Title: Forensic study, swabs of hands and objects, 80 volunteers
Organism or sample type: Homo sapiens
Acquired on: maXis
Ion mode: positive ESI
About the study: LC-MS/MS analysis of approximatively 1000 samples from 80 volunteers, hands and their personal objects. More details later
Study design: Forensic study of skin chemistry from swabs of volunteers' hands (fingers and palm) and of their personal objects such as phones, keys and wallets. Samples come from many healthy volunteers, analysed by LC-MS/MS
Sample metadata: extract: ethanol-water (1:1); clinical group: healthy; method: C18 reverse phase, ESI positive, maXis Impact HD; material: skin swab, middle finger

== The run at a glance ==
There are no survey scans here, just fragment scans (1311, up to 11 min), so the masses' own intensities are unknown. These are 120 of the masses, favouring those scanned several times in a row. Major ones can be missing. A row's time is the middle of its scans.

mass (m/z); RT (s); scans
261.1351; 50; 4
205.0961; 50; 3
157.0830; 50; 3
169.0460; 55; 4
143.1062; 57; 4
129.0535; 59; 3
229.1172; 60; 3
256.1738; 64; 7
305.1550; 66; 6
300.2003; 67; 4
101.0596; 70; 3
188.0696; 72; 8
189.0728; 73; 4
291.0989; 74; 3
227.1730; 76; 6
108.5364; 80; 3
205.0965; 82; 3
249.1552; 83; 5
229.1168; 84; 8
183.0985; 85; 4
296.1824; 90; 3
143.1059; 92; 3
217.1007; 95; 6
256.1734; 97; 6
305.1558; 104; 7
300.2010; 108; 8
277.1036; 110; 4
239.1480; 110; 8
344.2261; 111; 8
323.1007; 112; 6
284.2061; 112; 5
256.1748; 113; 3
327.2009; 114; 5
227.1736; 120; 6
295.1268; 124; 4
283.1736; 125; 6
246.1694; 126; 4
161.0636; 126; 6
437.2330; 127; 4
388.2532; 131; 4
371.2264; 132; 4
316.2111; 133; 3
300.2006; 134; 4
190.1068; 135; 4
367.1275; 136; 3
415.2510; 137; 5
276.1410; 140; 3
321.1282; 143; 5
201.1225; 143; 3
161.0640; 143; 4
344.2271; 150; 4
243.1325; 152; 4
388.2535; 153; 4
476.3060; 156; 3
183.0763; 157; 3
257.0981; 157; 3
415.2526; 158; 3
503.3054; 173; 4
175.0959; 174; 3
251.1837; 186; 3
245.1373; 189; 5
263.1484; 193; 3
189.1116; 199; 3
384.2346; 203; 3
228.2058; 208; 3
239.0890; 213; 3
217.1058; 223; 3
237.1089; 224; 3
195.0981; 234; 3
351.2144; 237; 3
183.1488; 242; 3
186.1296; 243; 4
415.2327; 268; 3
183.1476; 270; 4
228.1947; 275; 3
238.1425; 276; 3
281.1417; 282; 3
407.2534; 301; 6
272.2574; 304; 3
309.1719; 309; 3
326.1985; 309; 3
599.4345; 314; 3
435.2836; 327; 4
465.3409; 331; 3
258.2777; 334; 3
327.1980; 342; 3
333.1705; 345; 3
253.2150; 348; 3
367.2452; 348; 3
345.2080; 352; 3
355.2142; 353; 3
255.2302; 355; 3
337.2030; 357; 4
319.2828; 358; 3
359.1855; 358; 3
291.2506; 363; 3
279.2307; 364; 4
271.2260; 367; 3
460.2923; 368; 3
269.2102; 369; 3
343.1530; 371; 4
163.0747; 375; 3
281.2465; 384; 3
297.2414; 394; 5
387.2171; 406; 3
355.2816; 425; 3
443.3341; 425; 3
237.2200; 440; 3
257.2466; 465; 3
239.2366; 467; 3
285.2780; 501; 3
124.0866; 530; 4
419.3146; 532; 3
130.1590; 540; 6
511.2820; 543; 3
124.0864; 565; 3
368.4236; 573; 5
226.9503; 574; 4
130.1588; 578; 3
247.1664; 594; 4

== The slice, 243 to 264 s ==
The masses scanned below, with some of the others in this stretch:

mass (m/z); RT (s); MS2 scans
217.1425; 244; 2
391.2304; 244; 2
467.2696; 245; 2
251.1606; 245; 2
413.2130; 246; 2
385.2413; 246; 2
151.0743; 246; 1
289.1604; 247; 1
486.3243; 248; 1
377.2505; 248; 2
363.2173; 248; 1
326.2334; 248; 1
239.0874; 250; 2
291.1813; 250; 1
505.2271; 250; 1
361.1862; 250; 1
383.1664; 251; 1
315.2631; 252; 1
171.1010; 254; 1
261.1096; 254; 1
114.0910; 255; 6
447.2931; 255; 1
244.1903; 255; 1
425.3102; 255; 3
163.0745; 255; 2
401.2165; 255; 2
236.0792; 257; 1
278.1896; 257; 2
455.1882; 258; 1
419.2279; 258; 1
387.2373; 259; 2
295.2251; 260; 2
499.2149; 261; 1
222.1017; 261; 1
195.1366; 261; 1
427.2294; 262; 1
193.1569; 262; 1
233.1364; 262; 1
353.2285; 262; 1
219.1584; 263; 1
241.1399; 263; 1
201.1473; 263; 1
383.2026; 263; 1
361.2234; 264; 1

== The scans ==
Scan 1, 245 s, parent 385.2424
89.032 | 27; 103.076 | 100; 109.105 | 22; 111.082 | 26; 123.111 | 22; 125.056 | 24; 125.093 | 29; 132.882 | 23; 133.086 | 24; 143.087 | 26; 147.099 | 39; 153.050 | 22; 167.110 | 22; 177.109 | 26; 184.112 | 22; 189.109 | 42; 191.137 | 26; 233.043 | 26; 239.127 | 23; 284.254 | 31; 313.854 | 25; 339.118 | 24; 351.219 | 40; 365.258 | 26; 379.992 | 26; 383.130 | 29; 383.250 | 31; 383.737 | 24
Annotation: Ion formula probably C17H37O9+. Some main peaks are unassigned, so the spectrum may be mixed.

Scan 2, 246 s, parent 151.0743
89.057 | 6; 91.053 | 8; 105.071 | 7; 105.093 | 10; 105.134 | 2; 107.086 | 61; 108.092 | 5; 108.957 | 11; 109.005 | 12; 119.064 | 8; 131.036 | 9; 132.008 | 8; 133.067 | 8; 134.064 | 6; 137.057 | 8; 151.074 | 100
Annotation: Ion C9H11O2+, likely [M+H]+ of C9H10O2; structure open.

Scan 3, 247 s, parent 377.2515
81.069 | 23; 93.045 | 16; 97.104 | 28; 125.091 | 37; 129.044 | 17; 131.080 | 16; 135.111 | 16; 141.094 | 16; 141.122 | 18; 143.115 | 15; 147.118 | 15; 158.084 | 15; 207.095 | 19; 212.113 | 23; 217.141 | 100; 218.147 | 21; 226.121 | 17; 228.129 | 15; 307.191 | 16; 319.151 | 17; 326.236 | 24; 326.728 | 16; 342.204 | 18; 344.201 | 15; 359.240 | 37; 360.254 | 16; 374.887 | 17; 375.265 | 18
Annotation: Ion formula probably C19H37O7+. Some main peaks are unassigned, so the spectrum may be mixed.

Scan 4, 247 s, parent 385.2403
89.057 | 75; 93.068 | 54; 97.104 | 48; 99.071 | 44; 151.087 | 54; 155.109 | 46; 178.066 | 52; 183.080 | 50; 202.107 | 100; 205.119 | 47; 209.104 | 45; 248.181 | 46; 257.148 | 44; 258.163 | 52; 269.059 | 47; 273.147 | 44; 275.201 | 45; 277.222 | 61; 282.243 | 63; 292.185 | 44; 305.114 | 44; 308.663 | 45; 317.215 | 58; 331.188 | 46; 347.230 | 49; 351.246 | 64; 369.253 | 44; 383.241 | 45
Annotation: Ion formula probably C17H37O9+. A better scan would help confirm this. Some main peaks are unassigned, so the spectrum may be mixed.

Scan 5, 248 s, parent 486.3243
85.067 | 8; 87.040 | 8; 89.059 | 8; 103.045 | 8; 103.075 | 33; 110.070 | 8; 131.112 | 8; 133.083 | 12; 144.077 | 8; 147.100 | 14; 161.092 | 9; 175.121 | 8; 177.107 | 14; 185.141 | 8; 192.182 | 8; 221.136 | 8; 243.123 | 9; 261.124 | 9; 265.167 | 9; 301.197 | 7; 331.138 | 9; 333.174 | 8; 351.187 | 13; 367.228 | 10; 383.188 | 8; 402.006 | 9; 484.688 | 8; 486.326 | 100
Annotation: By mass alone: 110.070 C5H8N3+, 89.059 C4H9O2+. Often a marker: 110.070 (histidine immonium), 89.059 (polyethylene glycol unit); isomers are possible.

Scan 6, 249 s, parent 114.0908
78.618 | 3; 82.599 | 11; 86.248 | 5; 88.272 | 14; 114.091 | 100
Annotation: Composition C6H12NO+; not identified further. A better scan would help confirm this.

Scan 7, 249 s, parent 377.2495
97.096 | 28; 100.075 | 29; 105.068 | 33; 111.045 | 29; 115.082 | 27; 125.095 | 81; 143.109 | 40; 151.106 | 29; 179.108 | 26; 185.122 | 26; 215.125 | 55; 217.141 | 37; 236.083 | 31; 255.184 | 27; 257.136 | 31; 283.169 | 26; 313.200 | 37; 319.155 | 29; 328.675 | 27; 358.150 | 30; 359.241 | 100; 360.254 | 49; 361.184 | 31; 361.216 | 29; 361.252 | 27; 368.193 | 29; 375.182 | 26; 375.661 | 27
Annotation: Candidate ion formulas, none certain: C15H33N6O5+ 0.39. By mass alone: 151.106 C5H15N2O3+.

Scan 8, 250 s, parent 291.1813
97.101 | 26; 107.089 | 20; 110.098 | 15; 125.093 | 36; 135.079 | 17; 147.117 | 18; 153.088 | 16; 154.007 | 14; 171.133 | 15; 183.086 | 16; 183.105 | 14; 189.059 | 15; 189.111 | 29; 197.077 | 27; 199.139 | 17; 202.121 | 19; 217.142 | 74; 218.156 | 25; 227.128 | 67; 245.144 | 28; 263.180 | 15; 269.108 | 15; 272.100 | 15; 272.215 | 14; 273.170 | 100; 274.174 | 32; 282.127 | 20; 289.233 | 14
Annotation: Mass differences fit H2O to 273.170. By mass alone: 147.117 C11H15+, 97.101 C7H13+.

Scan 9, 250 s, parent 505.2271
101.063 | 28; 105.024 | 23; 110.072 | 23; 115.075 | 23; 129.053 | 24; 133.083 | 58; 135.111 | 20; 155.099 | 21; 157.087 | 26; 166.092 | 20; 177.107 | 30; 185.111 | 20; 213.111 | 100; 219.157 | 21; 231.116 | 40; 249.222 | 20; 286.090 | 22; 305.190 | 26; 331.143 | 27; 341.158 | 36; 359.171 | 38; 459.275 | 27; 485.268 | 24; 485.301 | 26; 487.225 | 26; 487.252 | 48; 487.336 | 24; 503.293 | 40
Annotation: Ion formula probably C23H37O12+. Some main peaks are unassigned, so the spectrum may be mixed.

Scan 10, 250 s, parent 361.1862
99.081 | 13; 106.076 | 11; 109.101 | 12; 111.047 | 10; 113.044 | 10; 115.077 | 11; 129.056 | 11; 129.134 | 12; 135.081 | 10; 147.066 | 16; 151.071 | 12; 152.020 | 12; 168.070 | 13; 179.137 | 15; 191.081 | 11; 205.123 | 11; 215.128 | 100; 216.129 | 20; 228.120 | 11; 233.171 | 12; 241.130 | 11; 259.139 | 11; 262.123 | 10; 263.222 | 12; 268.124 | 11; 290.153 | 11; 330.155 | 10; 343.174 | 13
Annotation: Ion formula probably C18H25N4O4+.
Peaks:
343.174 C18H23N4O3+
290.153 C18H18N4+•
259.139 C10H19N4O4+
241.130 C10H17N4O3+
228.120 C9H16N4O3+•
215.128 C12H15N4+
205.123 C13H17O2+
191.081 C10H11N2O2+
179.137 C7H19N2O3+
152.020 C6H4N2O3+•
151.071 C4H11N2O4+
147.066 C7H7N4+
135.081 C9H11O+
129.056 C9H7N+•
109.101 C8H13+
99.081 C6H11O+

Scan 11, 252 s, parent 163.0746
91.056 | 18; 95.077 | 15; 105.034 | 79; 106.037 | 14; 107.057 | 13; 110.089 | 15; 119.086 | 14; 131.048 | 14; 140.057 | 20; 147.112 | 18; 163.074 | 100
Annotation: Ion C10H11O2+, likely [M+H]+ of C10H10O2; structure open.

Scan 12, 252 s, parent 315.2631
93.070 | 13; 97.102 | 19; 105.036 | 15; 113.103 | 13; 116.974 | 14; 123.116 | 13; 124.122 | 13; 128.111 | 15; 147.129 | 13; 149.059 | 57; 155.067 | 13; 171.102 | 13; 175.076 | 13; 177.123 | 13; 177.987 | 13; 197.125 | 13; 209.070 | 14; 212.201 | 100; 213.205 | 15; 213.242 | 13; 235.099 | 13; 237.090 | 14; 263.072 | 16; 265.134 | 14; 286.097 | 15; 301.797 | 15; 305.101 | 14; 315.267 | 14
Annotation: Composition C17H35N2O3+; not identified further. A better scan would help confirm this. Some main peaks are unassigned, so the spectrum may be mixed.

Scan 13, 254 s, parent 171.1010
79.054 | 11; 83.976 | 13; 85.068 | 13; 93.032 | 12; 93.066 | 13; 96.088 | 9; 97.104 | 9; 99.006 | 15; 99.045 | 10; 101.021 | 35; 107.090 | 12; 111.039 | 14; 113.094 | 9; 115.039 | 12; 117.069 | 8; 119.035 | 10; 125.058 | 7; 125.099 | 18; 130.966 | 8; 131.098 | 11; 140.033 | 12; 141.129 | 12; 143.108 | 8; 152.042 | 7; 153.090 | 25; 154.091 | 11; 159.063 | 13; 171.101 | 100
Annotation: Composition C9H15O3+; not identified further.

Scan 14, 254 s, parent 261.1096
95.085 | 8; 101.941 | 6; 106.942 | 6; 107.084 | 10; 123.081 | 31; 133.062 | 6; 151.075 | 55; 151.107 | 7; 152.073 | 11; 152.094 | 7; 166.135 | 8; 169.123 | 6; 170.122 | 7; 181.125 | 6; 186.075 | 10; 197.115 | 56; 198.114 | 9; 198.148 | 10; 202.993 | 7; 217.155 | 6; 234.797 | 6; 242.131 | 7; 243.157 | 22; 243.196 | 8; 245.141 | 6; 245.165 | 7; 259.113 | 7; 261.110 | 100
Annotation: Ion formula probably C13H18NaO4+. This ion alone may not settle the call.

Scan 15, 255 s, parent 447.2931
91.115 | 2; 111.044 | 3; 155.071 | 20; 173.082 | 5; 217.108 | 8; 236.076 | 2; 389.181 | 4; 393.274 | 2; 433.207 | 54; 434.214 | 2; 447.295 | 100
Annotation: Ion formula probably C21H44NaO8+. This ion alone may not settle the call.

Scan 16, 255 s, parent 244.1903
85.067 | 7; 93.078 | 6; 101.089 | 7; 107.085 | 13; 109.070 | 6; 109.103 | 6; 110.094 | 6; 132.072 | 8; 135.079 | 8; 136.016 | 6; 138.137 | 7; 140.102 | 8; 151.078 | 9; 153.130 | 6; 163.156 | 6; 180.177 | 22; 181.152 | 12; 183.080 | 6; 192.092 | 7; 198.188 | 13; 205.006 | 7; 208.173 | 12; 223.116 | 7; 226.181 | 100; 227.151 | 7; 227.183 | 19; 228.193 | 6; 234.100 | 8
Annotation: Ion C13H26NO3+, likely [M+H]+ of C13H25NO3; structure open.
Peaks:
226.181 C13H24NO2+
107.085 C8H11+

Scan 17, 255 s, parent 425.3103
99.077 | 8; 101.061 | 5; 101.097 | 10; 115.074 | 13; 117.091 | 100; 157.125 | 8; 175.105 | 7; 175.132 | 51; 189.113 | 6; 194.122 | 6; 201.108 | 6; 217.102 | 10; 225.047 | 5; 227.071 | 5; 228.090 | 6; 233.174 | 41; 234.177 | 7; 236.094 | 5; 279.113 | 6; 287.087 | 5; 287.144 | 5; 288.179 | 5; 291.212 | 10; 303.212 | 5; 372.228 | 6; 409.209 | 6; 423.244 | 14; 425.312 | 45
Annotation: [M+H]+ of C21H44O8, probably PPG (7), CC(O)COC(C)COC(C)COC(C)COC(C)COC(C)COC(C)CO. Likely class: Organooxygen compounds.
Chance of each structure for C21H44O8 [M+H]+:
PPG (7), CC(O)COC(C)COC(C)COC(C)COC(C)COC(C)COC(C)CO: 83%
none of these: 17%
Peaks:
425.312 C21H45O8+ precursor
233.174 C12H25O4+
189.113 C9H17O4+
175.132 C9H19O3+
117.091 C6H13O2+

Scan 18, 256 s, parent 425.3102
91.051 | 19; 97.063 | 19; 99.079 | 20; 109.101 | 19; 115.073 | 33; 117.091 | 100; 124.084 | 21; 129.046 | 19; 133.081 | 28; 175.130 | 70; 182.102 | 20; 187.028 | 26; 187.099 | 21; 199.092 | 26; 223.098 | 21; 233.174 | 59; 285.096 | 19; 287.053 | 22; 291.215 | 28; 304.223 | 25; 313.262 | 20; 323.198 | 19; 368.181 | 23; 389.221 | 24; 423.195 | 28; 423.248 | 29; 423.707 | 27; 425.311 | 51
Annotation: Tentatively PPG (7), CC(O)COC(C)COC(C)COC(C)COC(C)COC(C)COC(C)CO (C21H44O8, [M+H]+). Some main peaks are unassigned, so the spectrum may be mixed.

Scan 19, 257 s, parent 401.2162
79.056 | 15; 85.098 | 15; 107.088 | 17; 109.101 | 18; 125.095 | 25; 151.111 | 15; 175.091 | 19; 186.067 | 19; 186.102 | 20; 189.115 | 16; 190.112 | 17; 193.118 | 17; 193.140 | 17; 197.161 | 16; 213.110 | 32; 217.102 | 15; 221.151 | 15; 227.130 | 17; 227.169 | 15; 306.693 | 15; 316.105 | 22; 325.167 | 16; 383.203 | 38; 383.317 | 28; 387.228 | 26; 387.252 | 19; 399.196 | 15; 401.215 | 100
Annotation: Ion formula probably C20H33O8+. This ion alone may not settle the call. Some main peaks are unassigned, so the spectrum may be mixed.

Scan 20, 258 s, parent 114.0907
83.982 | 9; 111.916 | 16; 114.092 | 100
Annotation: Composition C6H12NO+; not identified further. A better scan would help confirm this.

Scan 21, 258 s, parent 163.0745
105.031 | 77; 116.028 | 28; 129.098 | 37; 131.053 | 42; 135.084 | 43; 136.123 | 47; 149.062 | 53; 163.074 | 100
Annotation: Ion formula probably C10H11O2+. Some main peaks are unassigned, so the spectrum may be mixed.

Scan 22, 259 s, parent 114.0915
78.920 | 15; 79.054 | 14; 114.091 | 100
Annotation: Composition C6H12NO+; not identified further. A better scan would help confirm this.

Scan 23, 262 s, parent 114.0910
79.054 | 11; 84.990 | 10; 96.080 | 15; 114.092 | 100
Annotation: Ion C6H12NO+, likely [M+H]+ of C6H11NO; structure open.
Chance of each structure for C6H11NO [M+H]+:
8-oxa-3-azabicyclo[3.2.1]octane, C1CC2CNCC1O2: 18%
4-aminocyclohex-3-en-1-ol, NC1=CCC(O)CC1: 8%
3-aminocyclohex-3-en-1-ol, NC1=CCCC(O)C1: 4%
none of these: 70%
Peaks:
114.092 C6H12NO+ precursor
96.080 C6H10N+
79.054 C6H7+

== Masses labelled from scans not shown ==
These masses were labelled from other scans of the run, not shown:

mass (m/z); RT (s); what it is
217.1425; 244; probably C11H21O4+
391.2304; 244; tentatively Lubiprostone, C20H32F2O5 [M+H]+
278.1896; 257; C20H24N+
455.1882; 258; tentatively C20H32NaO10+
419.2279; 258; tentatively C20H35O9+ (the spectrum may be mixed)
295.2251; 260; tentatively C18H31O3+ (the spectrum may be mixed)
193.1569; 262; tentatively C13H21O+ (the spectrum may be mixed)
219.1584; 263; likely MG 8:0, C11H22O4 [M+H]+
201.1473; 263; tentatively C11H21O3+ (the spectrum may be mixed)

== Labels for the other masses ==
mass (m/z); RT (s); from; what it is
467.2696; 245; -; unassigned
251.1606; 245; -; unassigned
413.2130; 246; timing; probably [M+Na]+ of the molecule that gives 391.2304 (tentatively Lubiprostone)
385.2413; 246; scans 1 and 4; tentatively C17H37O9+ (the spectrum may be mixed)
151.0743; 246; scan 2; probably C9H10O2 [M+H]+
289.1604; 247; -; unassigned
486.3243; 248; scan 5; unassigned
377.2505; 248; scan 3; tentatively C19H37O7+ (the spectrum may be mixed)
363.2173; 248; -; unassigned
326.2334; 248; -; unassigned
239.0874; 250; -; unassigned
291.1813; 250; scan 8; unassigned
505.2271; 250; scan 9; tentatively C23H37O12+ (the spectrum may be mixed)
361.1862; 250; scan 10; tentatively C18H25N4O4+
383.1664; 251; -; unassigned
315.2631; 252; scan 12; probably C17H35N2O3+ (the spectrum may be mixed)
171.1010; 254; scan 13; probably C9H15O3+
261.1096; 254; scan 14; tentatively C13H18NaO4+
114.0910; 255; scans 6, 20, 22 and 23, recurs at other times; probably C6H11NO [M+H]+ (perhaps background, or a peak's tail)
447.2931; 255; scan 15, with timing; probably [M+Na]+ of the molecule that gives 425.3102 (likely PPG (7)), usually a lab contaminant
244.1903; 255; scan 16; probably C13H25NO3 [M+H]+
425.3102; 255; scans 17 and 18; likely PPG (7), C21H44O8 [M+H]+, usually a lab contaminant
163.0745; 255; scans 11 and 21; probably C10H10O2 [M+H]+
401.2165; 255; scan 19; tentatively C20H33O8+ (the spectrum may be mixed)
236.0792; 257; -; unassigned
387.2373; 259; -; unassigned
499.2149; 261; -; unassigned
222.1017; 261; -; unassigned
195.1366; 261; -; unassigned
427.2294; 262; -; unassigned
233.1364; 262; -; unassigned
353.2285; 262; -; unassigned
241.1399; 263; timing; probably [M+Na]+ of the molecule that gives 219.1584 (likely MG 8:0)
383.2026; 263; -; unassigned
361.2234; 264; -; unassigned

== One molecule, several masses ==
- At 244 s, 2 masses probably come from one molecule, tentatively Lubiprostone (C20H32F2O5): 391.2304 [M+H]+ and 413.2130 [M+Na]+.
- At 255 s, 2 masses probably come from one molecule, likely PPG (7) (C21H44O8), usually a lab contaminant: 425.3102 [M+H]+ and 447.2931 [M+Na]+.
- At 263 s, 2 masses probably come from one molecule, likely MG 8:0 (C11H22O4): 219.1584 [M+H]+ and 241.1399 [M+Na]+.